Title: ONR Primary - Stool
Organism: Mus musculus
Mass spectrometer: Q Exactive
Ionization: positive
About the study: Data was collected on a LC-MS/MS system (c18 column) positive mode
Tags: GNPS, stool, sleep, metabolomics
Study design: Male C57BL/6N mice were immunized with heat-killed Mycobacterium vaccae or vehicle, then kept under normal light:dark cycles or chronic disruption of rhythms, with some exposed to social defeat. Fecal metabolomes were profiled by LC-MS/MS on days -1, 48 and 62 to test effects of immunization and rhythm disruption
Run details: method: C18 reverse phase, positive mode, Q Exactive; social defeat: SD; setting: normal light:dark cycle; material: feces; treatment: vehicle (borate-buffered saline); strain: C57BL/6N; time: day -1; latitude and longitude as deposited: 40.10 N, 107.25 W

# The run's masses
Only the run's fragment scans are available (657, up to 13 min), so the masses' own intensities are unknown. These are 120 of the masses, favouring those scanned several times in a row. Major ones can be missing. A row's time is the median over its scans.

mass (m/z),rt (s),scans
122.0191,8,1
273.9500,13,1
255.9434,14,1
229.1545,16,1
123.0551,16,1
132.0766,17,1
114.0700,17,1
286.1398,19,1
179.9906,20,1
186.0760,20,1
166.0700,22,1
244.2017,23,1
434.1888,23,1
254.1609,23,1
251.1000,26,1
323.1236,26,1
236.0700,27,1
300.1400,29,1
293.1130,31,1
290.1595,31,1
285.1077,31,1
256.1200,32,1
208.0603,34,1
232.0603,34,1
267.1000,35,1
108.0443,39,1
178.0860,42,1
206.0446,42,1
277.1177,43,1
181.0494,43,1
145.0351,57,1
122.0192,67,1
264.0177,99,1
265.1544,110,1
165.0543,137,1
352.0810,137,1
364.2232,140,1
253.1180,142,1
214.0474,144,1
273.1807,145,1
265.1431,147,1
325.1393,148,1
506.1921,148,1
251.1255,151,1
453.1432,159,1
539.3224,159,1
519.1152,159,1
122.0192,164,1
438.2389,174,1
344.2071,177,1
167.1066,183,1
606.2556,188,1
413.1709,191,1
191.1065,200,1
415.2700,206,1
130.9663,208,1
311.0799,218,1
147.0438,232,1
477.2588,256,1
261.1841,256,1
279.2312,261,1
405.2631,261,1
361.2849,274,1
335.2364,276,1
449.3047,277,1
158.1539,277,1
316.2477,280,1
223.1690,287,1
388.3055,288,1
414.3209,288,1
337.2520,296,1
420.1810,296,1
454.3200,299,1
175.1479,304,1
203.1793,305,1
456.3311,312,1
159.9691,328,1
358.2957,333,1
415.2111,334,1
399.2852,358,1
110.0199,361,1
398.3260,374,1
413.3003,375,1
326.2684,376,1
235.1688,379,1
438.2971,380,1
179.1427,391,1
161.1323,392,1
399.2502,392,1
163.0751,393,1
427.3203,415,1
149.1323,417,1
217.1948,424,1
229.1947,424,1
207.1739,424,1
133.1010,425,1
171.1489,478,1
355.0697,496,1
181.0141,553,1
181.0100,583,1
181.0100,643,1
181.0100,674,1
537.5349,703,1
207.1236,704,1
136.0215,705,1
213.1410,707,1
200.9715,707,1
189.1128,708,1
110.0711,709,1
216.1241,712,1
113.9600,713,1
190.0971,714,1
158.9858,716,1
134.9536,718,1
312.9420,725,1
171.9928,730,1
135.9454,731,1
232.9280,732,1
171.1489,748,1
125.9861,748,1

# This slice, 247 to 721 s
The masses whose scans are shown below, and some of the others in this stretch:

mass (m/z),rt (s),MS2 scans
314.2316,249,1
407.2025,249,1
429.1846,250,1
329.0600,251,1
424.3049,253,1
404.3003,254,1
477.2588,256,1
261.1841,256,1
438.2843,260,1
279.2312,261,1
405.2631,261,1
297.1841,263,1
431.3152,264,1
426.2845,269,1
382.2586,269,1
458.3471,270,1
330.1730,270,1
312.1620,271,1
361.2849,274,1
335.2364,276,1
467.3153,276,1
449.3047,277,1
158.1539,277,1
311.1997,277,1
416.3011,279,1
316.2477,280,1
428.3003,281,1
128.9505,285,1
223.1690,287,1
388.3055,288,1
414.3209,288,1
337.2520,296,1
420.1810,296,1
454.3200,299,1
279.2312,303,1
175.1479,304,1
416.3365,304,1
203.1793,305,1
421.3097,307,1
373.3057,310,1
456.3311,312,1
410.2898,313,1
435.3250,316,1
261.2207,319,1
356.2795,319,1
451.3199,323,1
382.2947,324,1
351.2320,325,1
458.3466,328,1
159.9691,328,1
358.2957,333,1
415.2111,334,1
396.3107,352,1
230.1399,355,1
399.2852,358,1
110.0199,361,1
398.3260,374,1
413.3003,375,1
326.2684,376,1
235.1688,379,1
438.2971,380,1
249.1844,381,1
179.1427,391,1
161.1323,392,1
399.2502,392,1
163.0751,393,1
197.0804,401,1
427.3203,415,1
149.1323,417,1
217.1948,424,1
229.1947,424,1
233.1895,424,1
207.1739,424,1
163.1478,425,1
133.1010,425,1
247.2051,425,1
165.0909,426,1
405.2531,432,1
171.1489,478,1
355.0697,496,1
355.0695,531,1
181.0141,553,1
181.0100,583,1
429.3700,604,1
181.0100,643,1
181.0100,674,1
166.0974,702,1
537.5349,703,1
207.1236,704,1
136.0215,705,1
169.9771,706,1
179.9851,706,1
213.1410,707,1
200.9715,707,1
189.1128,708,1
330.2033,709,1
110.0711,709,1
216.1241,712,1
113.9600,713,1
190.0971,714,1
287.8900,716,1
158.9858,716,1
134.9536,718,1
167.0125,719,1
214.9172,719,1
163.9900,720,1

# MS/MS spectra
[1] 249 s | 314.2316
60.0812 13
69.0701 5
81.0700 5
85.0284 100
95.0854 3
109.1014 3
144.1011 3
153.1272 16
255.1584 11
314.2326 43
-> Level 3: CAR 10:1 | C17H31NO4 | [M+H]+. The chain is known only by its carbons and double bonds.
Annotated peaks: 314.2326 = precursor; 255.1584 = C14H23O4+ (C3H9N lost); 153.1272 = C10H17O+; 85.0284 = C4H5O2+; 81.0700 = C6H9+; 69.0701 = C5H9+; 60.0812 = C3H10N+

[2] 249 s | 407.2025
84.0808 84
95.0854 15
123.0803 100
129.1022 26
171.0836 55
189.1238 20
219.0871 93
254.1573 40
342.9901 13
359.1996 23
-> Ion C18H35N2O4S2+, likely [M+H]+ of C18H34N2O4S2; structure open. Estimated probability 0.92. Likely class: Carboxylic acids and derivatives.
Annotated peaks: 359.1996 = C17H31N2O4S+ (CH4S lost); 254.1573 = C14H24NOS+; 219.0871 = C10H19OS2+; 189.1238 = C8H17N2O3+; 171.0836 = C9H15OS+; 129.1022 = C6H13N2O+; 123.0803 = C8H11O+; 95.0854 = C7H11+; 84.0808 = C5H10N+
Candidates for C18H34N2O4S2 [M+H]+, with the chance of each: CSCCC(CCCCC(=O)NCCCCC(NC(C)=O)C(=O)O)SC (in silico), p=12%; none of these, p=88%

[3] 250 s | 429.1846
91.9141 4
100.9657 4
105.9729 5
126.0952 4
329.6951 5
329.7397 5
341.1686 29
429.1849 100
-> Appears at about the same time as scan 2, and the two masses fit one molecule, C18H34N2O4S2, as [M+H]+ there and [M+Na]+ here. So this ion is probably C18H34N2NaO4S2+.
Annotated peaks: 429.1849 = precursor; 341.1686 = C15H30N2NaOS2+ (C3H4O3 lost); 105.9729 = C3HNNaS+

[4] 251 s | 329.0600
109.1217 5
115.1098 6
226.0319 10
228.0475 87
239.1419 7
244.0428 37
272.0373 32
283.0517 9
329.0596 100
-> Ion C16H13N2O4S+, likely [M+H]+ of C16H12N2O4S; structure open. Estimated probability 0.94. Likely class: Carboxylic acids and derivatives.
Annotated peaks: 329.0596 = precursor; 272.0373 = C14H10NO3S+ (C2H3NO lost); 244.0428 = C13H10NO2S+ (C3H3NO2 lost); 228.0475 = C13H10NOS+; 226.0319 = C13H8NOS+

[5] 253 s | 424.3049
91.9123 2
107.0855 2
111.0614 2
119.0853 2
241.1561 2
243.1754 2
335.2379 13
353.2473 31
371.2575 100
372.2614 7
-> Ion formula C24H42NO5+; adduct and structure open. Estimated probability 1.00. Likely class: Steroids and steroid derivatives.
Annotated peaks: 371.2575 = C24H35O3+ (2 H2O + NH3 lost); 353.2473 = C24H33O2+; 335.2379 = C24H31O+

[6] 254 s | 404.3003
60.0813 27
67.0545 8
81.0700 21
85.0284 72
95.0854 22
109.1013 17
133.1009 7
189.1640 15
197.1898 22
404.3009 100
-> Fragments are those of a acylcarnitine. Mass fits CAR 14:0;O2, C21H41NO6, as [M+H]+. The places of the oxygens and of any double bond are not determined.
Annotated peaks: 404.3009 = precursor; 197.1898 = C13H25O+; 189.1640 = C14H21+; 133.1009 = C10H13+; 109.1013 = C8H13+; 95.0854 = C7H11+; 85.0284 = C4H5O2+; 81.0700 = C6H9+; 67.0545 = C5H7+; 60.0813 = C3H10N+

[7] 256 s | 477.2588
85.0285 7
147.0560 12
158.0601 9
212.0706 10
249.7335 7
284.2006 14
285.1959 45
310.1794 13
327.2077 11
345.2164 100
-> Ion C25H37N2O7+, likely [M+H]+ of C25H36N2O7; structure open. Estimated probability 0.84.
Annotated peaks: 345.2164 = C20H29N2O3+; 327.2077 = C20H27N2O2+; 310.1794 = C20H24NO2+; 285.1959 = C18H25N2O+; 284.2006 = C19H26NO+; 212.0706 = C13H10NO2+; 158.0601 = C10H8NO+; 147.0560 = C8H7N2O+; 85.0285 = C4H5O2+

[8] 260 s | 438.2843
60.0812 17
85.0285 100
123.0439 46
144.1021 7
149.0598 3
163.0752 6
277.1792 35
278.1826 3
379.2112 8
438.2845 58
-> Fragments are those of a acylcarnitine. Mass fits CAR 17:4;O2, C24H39NO6, as [M+H]+. The places of the oxygens and of any double bond are not determined.
Annotated peaks: 438.2845 = precursor; 379.2112 = C21H31O6+ (C3H9N lost); 277.1792 = C17H25O3+; 163.0752 = C10H11O2+; 144.1021 = C7H14NO2+; 123.0439 = C7H7O2+; 85.0285 = C4H5O2+; 60.0812 = C3H10N+

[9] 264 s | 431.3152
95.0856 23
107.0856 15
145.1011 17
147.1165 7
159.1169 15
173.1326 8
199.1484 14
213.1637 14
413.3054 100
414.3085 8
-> Ion formula C27H43O4+; adduct and structure open. Estimated probability 1.00. Likely class: Steroids and steroid derivatives.
Annotated peaks: 413.3054 = C27H41O3+ (H2O lost); 213.1637 = C16H21+; 199.1484 = C15H19+; 173.1326 = C13H17+; 159.1169 = C12H15+; 147.1165 = C11H15+; 145.1011 = C11H13+; 107.0856 = C8H11+; 95.0856 = C7H11+

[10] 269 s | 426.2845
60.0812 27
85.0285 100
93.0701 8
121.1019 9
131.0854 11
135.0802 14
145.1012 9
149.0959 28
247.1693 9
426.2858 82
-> Level 3: CAR 16:3;O2 | C23H39NO6 | [M+H]+.
Annotated peaks: 426.2858 = precursor; 247.1693 = C16H23O2+; 149.0959 = C10H13O+; 145.1012 = C11H13+; 135.0802 = C9H11O+; 131.0854 = C10H11+; 121.1019 = C9H13+; 93.0701 = C7H9+; 85.0285 = C4H5O2+; 60.0812 = C3H10N+

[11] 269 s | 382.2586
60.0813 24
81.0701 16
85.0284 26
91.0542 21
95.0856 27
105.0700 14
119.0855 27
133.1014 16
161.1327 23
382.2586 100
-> acylcarnitine; CAR 14:3;O; C21H35NO5; [M+H]+. Only the carbons, unsaturation and extra oxygens of the chain are known.
Annotated peaks: 382.2586 = precursor; 161.1327 = C12H17+; 133.1014 = C10H13+; 119.0855 = C9H11+; 105.0700 = C8H9+; 95.0856 = C7H11+; 91.0542 = C7H7+; 85.0284 = C4H5O2+; 81.0701 = C6H9+; 60.0813 = C3H10N+

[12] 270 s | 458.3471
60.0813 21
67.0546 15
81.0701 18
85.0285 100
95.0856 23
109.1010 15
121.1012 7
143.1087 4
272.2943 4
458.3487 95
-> [M+H]+ of CAR 18:1;O2, C25H47NO6 (rule-based lipid annotation). The places of the oxygens and of any double bond are not determined.
Annotated peaks: 458.3487 = precursor; 272.2943 = C17H38NO+; 121.1012 = C9H13+; 109.1010 = C8H13+; 95.0856 = C7H11+; 85.0285 = C4H5O2+; 81.0701 = C6H9+; 67.0546 = C5H7+; 60.0813 = C3H10N+

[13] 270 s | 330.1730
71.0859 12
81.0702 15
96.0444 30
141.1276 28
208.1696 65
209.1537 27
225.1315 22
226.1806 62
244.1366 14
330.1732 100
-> Ion formula C16H28NO4S+; adduct and structure open. Estimated probability 0.99. Likely class: Carboxylic acids and derivatives.
Annotated peaks: 330.1732 = precursor; 244.1366 = C12H22NO2S+ (C4H6O2 lost); 226.1806 = C13H24NO2+; 225.1315 = C13H21OS+; 209.1537 = C13H21O2+; 208.1696 = C13H22NO+; 141.1276 = C9H17O+; 96.0444 = C5H6NO+; 81.0702 = C6H9+; 71.0859 = C5H11+

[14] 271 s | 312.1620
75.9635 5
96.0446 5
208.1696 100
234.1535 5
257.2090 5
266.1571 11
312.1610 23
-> Tentative composition C16H26NO3S+. Estimated probability 0.71.
Annotated peaks: 312.1610 = precursor; 266.1571 = C15H24NOS+ (CH2O2 lost); 208.1696 = C13H22NO+; 96.0446 = C5H6NO+
Candidates for C16H25NO3S [M+H]+, with the chance of each: CCc1cccc(C)c1N(C(=O)CS(C)=O)C(C)COC, p=11%; CC(C)C1CCC(C)(N=C=S)C2CC3C(O)C12OC3(C)O, p=3%; none of these, p=86%

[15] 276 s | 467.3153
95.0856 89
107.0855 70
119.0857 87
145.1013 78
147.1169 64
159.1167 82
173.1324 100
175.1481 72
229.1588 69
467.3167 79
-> Ion formula C30H43O4+; adduct and structure open. Estimated probability 1.00. Likely class: Prenol lipids.
Annotated peaks: 467.3167 = precursor; 229.1588 = C16H21O+; 175.1481 = C13H19+; 173.1324 = C13H17+; 159.1167 = C12H15+; 147.1169 = C11H15+; 145.1013 = C11H13+; 119.0857 = C9H11+; 107.0855 = C8H11+; 95.0856 = C7H11+

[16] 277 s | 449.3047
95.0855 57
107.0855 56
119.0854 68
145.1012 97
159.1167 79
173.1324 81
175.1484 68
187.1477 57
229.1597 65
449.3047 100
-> Ion formula C30H41O3+; adduct and structure open. Estimated probability 1.00.
Annotated peaks: 449.3047 = precursor; 229.1597 = C16H21O+; 187.1477 = C14H19+; 175.1484 = C13H19+; 173.1324 = C13H17+; 159.1167 = C12H15+; 145.1012 = C11H13+; 119.0854 = C9H11+; 107.0855 = C8H11+; 95.0855 = C7H11+

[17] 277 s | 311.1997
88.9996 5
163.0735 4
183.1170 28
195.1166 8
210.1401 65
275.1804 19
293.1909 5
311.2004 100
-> Tentative composition C21H27O2+. Estimated probability 0.77.
Annotated peaks: 311.2004 = precursor; 293.1909 = C21H25O+ (H2O lost); 275.1804 = C21H23+ (2 H2O lost); 210.1401 = C16H18+•; 195.1166 = C15H15+; 183.1170 = C14H15+

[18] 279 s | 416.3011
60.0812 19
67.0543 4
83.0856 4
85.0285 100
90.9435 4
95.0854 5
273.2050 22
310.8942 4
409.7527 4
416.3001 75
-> CAR 15:1;O2, C22H41NO6, [M+H]+; acylcarnitine by its class-specific fragments.
Annotated peaks: 416.3001 = precursor; 273.2050 = C15H29O4+; 95.0854 = C7H11+; 85.0285 = C4H5O2+; 67.0543 = C5H7+; 60.0812 = C3H10N+

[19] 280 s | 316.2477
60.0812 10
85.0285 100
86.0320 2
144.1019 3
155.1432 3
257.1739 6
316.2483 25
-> C17H33NO4, seen as [M+H]+: CAR 10:0. Branching and the place of the chain on the backbone are not determined. (acylcarnitine).
Annotated peaks: 316.2483 = precursor; 257.1739 = C14H25O4+ (C3H9N lost); 155.1432 = C10H19O+; 144.1019 = C7H14NO2+; 85.0285 = C4H5O2+; 60.0812 = C3H10N+

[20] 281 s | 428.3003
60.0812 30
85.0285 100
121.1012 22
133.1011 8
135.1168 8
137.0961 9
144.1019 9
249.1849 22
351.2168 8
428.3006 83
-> [M+H]+ of CAR 16:2;O2, C23H41NO6 (rule-based lipid annotation).
Annotated peaks: 428.3006 = precursor; 351.2168 = C20H31O5+; 249.1849 = C16H25O2+; 144.1019 = C7H14NO2+; 137.0961 = C9H13O+; 135.1168 = C10H15+; 133.1011 = C10H13+; 121.1012 = C9H13+; 85.0285 = C4H5O2+; 60.0812 = C3H10N+

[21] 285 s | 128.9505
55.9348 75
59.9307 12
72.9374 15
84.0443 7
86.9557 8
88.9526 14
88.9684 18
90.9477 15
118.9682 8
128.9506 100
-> Likely inorganic or metal-containing ion. Estimated probability 0.80.

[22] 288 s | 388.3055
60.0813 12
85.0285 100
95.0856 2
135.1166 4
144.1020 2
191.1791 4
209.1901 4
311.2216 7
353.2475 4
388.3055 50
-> [M+H]+ of CAR 14:0;O, C21H41NO5 (rule-based lipid annotation). Only the carbons, unsaturation and extra oxygens of the chain are known.
Annotated peaks: 388.3055 = precursor; 311.2216 = C18H31O4+; 135.1166 = C10H15+; 85.0285 = C4H5O2+; 60.0813 = C3H10N+

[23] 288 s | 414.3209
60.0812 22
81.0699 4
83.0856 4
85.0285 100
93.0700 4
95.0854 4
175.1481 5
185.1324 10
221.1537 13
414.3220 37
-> Level 3: CAR 16:1;O | C23H43NO5 | [M+H]+. The places of the oxygens and of any double bond are not determined.
Annotated peaks: 414.3220 = precursor; 221.1537 = C14H21O2+; 185.1324 = C14H17+; 175.1481 = C13H19+; 95.0854 = C7H11+; 93.0700 = C7H9+; 85.0285 = C4H5O2+; 83.0856 = C6H11+; 81.0699 = C6H9+; 60.0812 = C3H10N+

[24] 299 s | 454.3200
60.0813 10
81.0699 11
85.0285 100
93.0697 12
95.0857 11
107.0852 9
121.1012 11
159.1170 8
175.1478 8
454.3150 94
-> Low-mass fragments fit 159.1170 C12H15+, 121.1012 C9H13+, 107.0852 C8H11+, 95.0857 C7H11+, 93.0697 C7H9+, 85.0285 C4H5O2+, 81.0699 C6H9+, 60.0813 C3H10N+. No confident formula. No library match.

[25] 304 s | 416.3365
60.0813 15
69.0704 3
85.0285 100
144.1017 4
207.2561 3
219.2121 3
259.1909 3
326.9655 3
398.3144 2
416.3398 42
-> acylcarnitine; CAR 16:0;O; C23H45NO5; [M+H]+.
Annotated peaks: 416.3398 = precursor; 144.1017 = C7H14NO2+; 85.0285 = C4H5O2+; 60.0813 = C3H10N+

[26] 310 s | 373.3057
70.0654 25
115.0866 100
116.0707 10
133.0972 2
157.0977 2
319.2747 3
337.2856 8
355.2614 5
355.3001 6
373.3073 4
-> Ion C20H41N2O4+, likely [M+H]+ of C20H40N2O4; structure open. Estimated probability 1.00. Likely class: Carboxylic acids and derivatives.
Annotated peaks: 373.3073 = precursor; 337.2856 = C20H37N2O2+ (2 H2O lost); 116.0707 = C5H10NO2+; 115.0866 = C5H11N2O+; 70.0654 = C4H8N+

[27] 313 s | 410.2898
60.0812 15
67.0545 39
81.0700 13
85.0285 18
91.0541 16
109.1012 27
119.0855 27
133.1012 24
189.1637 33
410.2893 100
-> [M+H]+ of CAR 16:3;O, C23H39NO5 (rule-based lipid annotation). Only the carbons, unsaturation and extra oxygens of the chain are known.
Annotated peaks: 410.2893 = precursor; 189.1637 = C14H21+; 133.1012 = C10H13+; 119.0855 = C9H11+; 109.1012 = C8H13+; 91.0541 = C7H7+; 85.0285 = C4H5O2+; 81.0700 = C6H9+; 67.0545 = C5H7+; 60.0812 = C3H10N+

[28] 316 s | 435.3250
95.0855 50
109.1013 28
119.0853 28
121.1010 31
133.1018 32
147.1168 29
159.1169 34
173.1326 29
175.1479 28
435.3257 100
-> Ion formula C30H43O2+; adduct and structure open. Estimated probability 1.00.
Annotated peaks: 435.3257 = precursor; 175.1479 = C13H19+; 173.1326 = C13H17+; 159.1169 = C12H15+; 147.1168 = C11H15+; 133.1018 = C10H13+; 121.1010 = C9H13+; 119.0853 = C9H11+; 109.1013 = C8H13+; 95.0855 = C7H11+

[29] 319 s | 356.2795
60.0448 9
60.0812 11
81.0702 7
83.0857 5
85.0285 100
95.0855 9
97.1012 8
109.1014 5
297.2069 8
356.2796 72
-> Level 3: CAR 13:1 | C20H37NO4 | [M+H]+. Double-bond position and branching are not determined.
Annotated peaks: 356.2796 = precursor; 297.2069 = C17H29O4+ (C3H9N lost); 109.1014 = C8H13+; 97.1012 = C7H13+; 95.0855 = C7H11+; 85.0285 = C4H5O2+; 83.0857 = C6H11+; 81.0702 = C6H9+; 60.0812 = C3H10N+; 60.0448 = C2H6NO+

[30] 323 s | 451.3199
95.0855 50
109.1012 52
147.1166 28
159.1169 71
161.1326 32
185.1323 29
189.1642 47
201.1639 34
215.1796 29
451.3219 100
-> Ion formula C30H43O3+; adduct and structure open. Estimated probability 1.00.
Annotated peaks: 451.3219 = precursor; 215.1796 = C16H23+; 201.1639 = C15H21+; 189.1642 = C14H21+; 185.1323 = C14H17+; 161.1326 = C12H17+; 159.1169 = C12H15+; 147.1166 = C11H15+; 109.1012 = C8H13+; 95.0855 = C7H11+

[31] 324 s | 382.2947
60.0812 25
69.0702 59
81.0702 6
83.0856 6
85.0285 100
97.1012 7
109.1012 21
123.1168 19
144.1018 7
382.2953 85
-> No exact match. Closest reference: CAR 18:2 ([M+H]+ 424.3421), shifted by -42.0470 (-C3H6). Likely C22H39NO4, observed as [M+H]+. Probably C3H6 fewer (shorter chain); the site is not known. The formula is firmer than the structure.
Annotated peaks: 382.2953 = precursor; 144.1018 = C7H14NO2+; 123.1168 = C9H15+; 109.1012 = C8H13+; 97.1012 = C7H13+; 85.0285 = C4H5O2+; 83.0856 = C6H11+; 81.0702 = C6H9+; 69.0702 = C5H9+; 60.0812 = C3H10N+

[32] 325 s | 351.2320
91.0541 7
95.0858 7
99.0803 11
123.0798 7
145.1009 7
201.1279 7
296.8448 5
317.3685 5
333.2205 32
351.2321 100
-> Ion formula C24H31O2+; adduct and structure open. Estimated probability 1.00.
Annotated peaks: 351.2321 = precursor; 333.2205 = C24H29O+ (H2O lost); 201.1279 = C14H17O+; 145.1009 = C11H13+; 123.0798 = C8H11O+; 99.0803 = C6H11O+; 95.0858 = C7H11+; 91.0541 = C7H7+

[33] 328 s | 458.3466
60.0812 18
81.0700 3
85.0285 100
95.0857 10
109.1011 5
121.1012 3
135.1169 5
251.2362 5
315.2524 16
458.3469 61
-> Fragments are those of a acylcarnitine. Mass fits CAR 18:1;O2, C25H47NO6, as [M+H]+. The places of the oxygens and of any double bond are not determined.
Annotated peaks: 458.3469 = precursor; 315.2524 = C18H35O4+; 251.2362 = C17H31O+; 135.1169 = C10H15+; 109.1011 = C8H13+; 95.0857 = C7H11+; 85.0285 = C4H5O2+; 60.0812 = C3H10N+

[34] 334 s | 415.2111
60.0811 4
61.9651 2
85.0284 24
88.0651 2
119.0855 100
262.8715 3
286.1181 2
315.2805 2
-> Tentative composition C24H31O6+. Estimated probability 0.86.
Annotated peaks: 119.0855 = C9H11+; 85.0284 = C4H5O2+

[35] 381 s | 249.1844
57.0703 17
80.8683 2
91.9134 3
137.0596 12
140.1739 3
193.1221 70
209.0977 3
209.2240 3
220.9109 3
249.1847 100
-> [M+H]+ of C16H24O2, probably 3',5'-Bis(tert-butyl)-4'-hydroxyacetophenone, CC(=O)c1cc(C(C)(C)C)c(O)c(C(C)(C)C)c1. Estimated probability 0.75.
Annotated peaks: 249.1847 = precursor; 193.1221 = C12H17O2+ (piece *c1cc(C(C)=O)cc(C(C)(C)C)c1O); 137.0596 = C8H9O2+; 57.0703 = C4H9+ (piece *C(C)(C)C)
Candidates for C16H24O2 [M+H]+, with the chance of each: 3',5'-Bis(tert-butyl)-4'-hydroxyacetophenone, CC(=O)c1cc(C(C)(C)C)c(O)c(C(C)(C)C)c1, p=75%; 1-(3,5-ditert-butyl-2-hydroxyphenyl)ethanone, CC(=O)c1cc(C(C)(C)C)cc(C(C)(C)C)c1O, p=3%; 7-tert-butyl-2,2,8-trimethyl-3,4-dihydrochromen-6-ol, Cc1c2c(cc(O)c1C(C)(C)C)CCC(C)(C)O2, p=3%; none of these, p=19%

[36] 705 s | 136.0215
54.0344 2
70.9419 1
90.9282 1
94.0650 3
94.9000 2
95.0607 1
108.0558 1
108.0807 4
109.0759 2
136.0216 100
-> Tentative composition C7H6NS+. A better scan would help confirm this.

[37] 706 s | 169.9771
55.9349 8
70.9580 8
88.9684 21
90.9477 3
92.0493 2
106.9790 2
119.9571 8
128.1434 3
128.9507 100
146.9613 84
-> Likely inorganic or metal-containing ion. Estimated probability 0.80.

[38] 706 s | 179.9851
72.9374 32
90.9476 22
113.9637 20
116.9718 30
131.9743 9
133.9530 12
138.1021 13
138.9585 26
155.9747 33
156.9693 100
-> Likely inorganic or metal-containing ion. Estimated probability 0.80.

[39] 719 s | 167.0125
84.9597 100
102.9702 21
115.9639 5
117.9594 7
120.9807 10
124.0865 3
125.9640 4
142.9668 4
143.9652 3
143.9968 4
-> Likely inorganic or metal-containing ion. Estimated probability 0.80.

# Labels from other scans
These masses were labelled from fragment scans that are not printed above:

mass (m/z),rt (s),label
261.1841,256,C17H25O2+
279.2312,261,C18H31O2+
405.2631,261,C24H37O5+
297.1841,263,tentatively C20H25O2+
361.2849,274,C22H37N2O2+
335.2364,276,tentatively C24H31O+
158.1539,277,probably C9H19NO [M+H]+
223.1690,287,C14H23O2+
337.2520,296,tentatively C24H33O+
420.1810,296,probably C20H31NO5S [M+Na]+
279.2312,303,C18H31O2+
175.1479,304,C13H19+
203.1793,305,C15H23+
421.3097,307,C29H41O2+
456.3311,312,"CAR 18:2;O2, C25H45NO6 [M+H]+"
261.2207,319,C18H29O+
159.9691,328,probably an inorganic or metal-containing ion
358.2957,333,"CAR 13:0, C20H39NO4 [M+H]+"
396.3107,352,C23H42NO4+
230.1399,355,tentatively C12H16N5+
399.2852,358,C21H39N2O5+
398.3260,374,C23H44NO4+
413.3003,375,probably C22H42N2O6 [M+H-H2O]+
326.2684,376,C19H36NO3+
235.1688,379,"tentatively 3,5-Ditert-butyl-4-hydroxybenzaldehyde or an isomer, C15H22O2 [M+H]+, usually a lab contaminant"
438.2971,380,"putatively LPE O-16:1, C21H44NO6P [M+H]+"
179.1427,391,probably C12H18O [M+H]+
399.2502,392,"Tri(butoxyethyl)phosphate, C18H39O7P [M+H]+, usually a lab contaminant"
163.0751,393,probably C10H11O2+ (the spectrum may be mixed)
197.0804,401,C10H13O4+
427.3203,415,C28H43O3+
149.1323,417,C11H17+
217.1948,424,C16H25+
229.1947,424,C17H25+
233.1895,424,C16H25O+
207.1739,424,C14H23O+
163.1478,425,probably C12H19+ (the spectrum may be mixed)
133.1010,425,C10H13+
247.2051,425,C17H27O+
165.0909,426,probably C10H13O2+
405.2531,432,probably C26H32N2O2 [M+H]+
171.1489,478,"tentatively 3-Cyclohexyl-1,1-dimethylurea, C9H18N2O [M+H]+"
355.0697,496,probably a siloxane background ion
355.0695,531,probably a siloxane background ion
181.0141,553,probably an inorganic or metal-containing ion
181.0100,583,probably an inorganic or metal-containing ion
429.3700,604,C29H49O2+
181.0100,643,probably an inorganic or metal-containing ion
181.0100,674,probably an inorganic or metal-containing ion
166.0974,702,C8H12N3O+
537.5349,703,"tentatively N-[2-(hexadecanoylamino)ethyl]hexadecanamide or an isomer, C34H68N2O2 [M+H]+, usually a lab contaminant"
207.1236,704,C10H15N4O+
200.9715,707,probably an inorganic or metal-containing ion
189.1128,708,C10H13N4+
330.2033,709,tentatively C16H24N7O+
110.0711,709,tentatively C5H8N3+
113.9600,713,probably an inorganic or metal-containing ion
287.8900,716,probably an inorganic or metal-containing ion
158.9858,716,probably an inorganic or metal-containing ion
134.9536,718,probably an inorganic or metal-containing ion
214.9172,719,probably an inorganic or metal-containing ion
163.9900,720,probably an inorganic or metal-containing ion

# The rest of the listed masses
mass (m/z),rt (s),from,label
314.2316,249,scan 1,"CAR 10:1, C17H31NO4 [M+H]+"
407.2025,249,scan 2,probably C18H34N2O4S2 [M+H]+
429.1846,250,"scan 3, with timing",probably [M+Na]+ of the molecule that gives 407.2025 (C18H34N2O4S2)
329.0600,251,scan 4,probably C16H12N2O4S [M+H]+
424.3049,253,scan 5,C24H42NO5+
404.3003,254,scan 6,"CAR 14:0;O2, C21H41NO6 [M+H]+"
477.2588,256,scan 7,probably C25H36N2O7 [M+H]+
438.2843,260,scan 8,"CAR 17:4;O2, C24H39NO6 [M+H]+"
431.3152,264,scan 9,C27H43O4+
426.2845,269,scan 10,"CAR 16:3;O2, C23H39NO6 [M+H]+"
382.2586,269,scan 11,"CAR 14:3;O, C21H35NO5 [M+H]+"
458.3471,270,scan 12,"CAR 18:1;O2, C25H47NO6 [M+H]+"
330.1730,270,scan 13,C16H28NO4S+
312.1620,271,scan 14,tentatively C16H26NO3S+
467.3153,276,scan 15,C30H43O4+
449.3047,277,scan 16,C30H41O3+
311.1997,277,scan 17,tentatively C21H27O2+
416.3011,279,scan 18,"CAR 15:1;O2, C22H41NO6 [M+H]+"
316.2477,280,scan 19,"putatively CAR 10:0, C17H33NO4 [M+H]+"
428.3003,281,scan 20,"CAR 16:2;O2, C23H41NO6 [M+H]+"
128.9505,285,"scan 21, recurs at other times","probably an inorganic or metal-containing ion (perhaps background, or a peak's tail)"
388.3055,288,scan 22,"CAR 14:0;O, C21H41NO5 [M+H]+"
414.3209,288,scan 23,"CAR 16:1;O, C23H43NO5 [M+H]+"
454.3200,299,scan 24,unknown
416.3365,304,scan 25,"CAR 16:0;O, C23H45NO5 [M+H]+"
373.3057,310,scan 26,probably C20H40N2O4 [M+H]+
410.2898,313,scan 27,"CAR 16:3;O, C23H39NO5 [M+H]+"
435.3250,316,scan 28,C30H43O2+
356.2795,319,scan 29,"CAR 13:1, C20H37NO4 [M+H]+"
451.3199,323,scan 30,C30H43O3+
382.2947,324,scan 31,probably C22H39NO4 [M+H]+
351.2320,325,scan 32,C24H31O2+
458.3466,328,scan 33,"CAR 18:1;O2, C25H47NO6 [M+H]+"
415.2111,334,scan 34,tentatively C24H31O6+
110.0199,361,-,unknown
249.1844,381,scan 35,"likely 3',5'-Bis(tert-butyl)-4'-hydroxyacetophenone, C16H24O2 [M+H]+, usually a lab contaminant"
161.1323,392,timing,probably [M+H-H2O]+ of the molecule that gives 179.1427 (C12H18O)
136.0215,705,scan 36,tentatively C7H6NS+
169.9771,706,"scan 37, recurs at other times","probably an inorganic or metal-containing ion (perhaps background, or a peak's tail)"
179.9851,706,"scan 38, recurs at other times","probably an inorganic or metal-containing ion (perhaps background, or a peak's tail)"
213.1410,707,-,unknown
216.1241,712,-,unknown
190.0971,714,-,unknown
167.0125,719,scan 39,probably an inorganic or metal-containing ion

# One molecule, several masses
- At 249 s, 2 masses probably come from one molecule, C18H34N2O4S2: 407.2025 [M+H]+ and 429.1846 [M+Na]+.
- At 391 s, 2 masses probably come from one molecule, C12H18O: 179.1427 [M+H]+ and 161.1323 [M+H-H2O]+.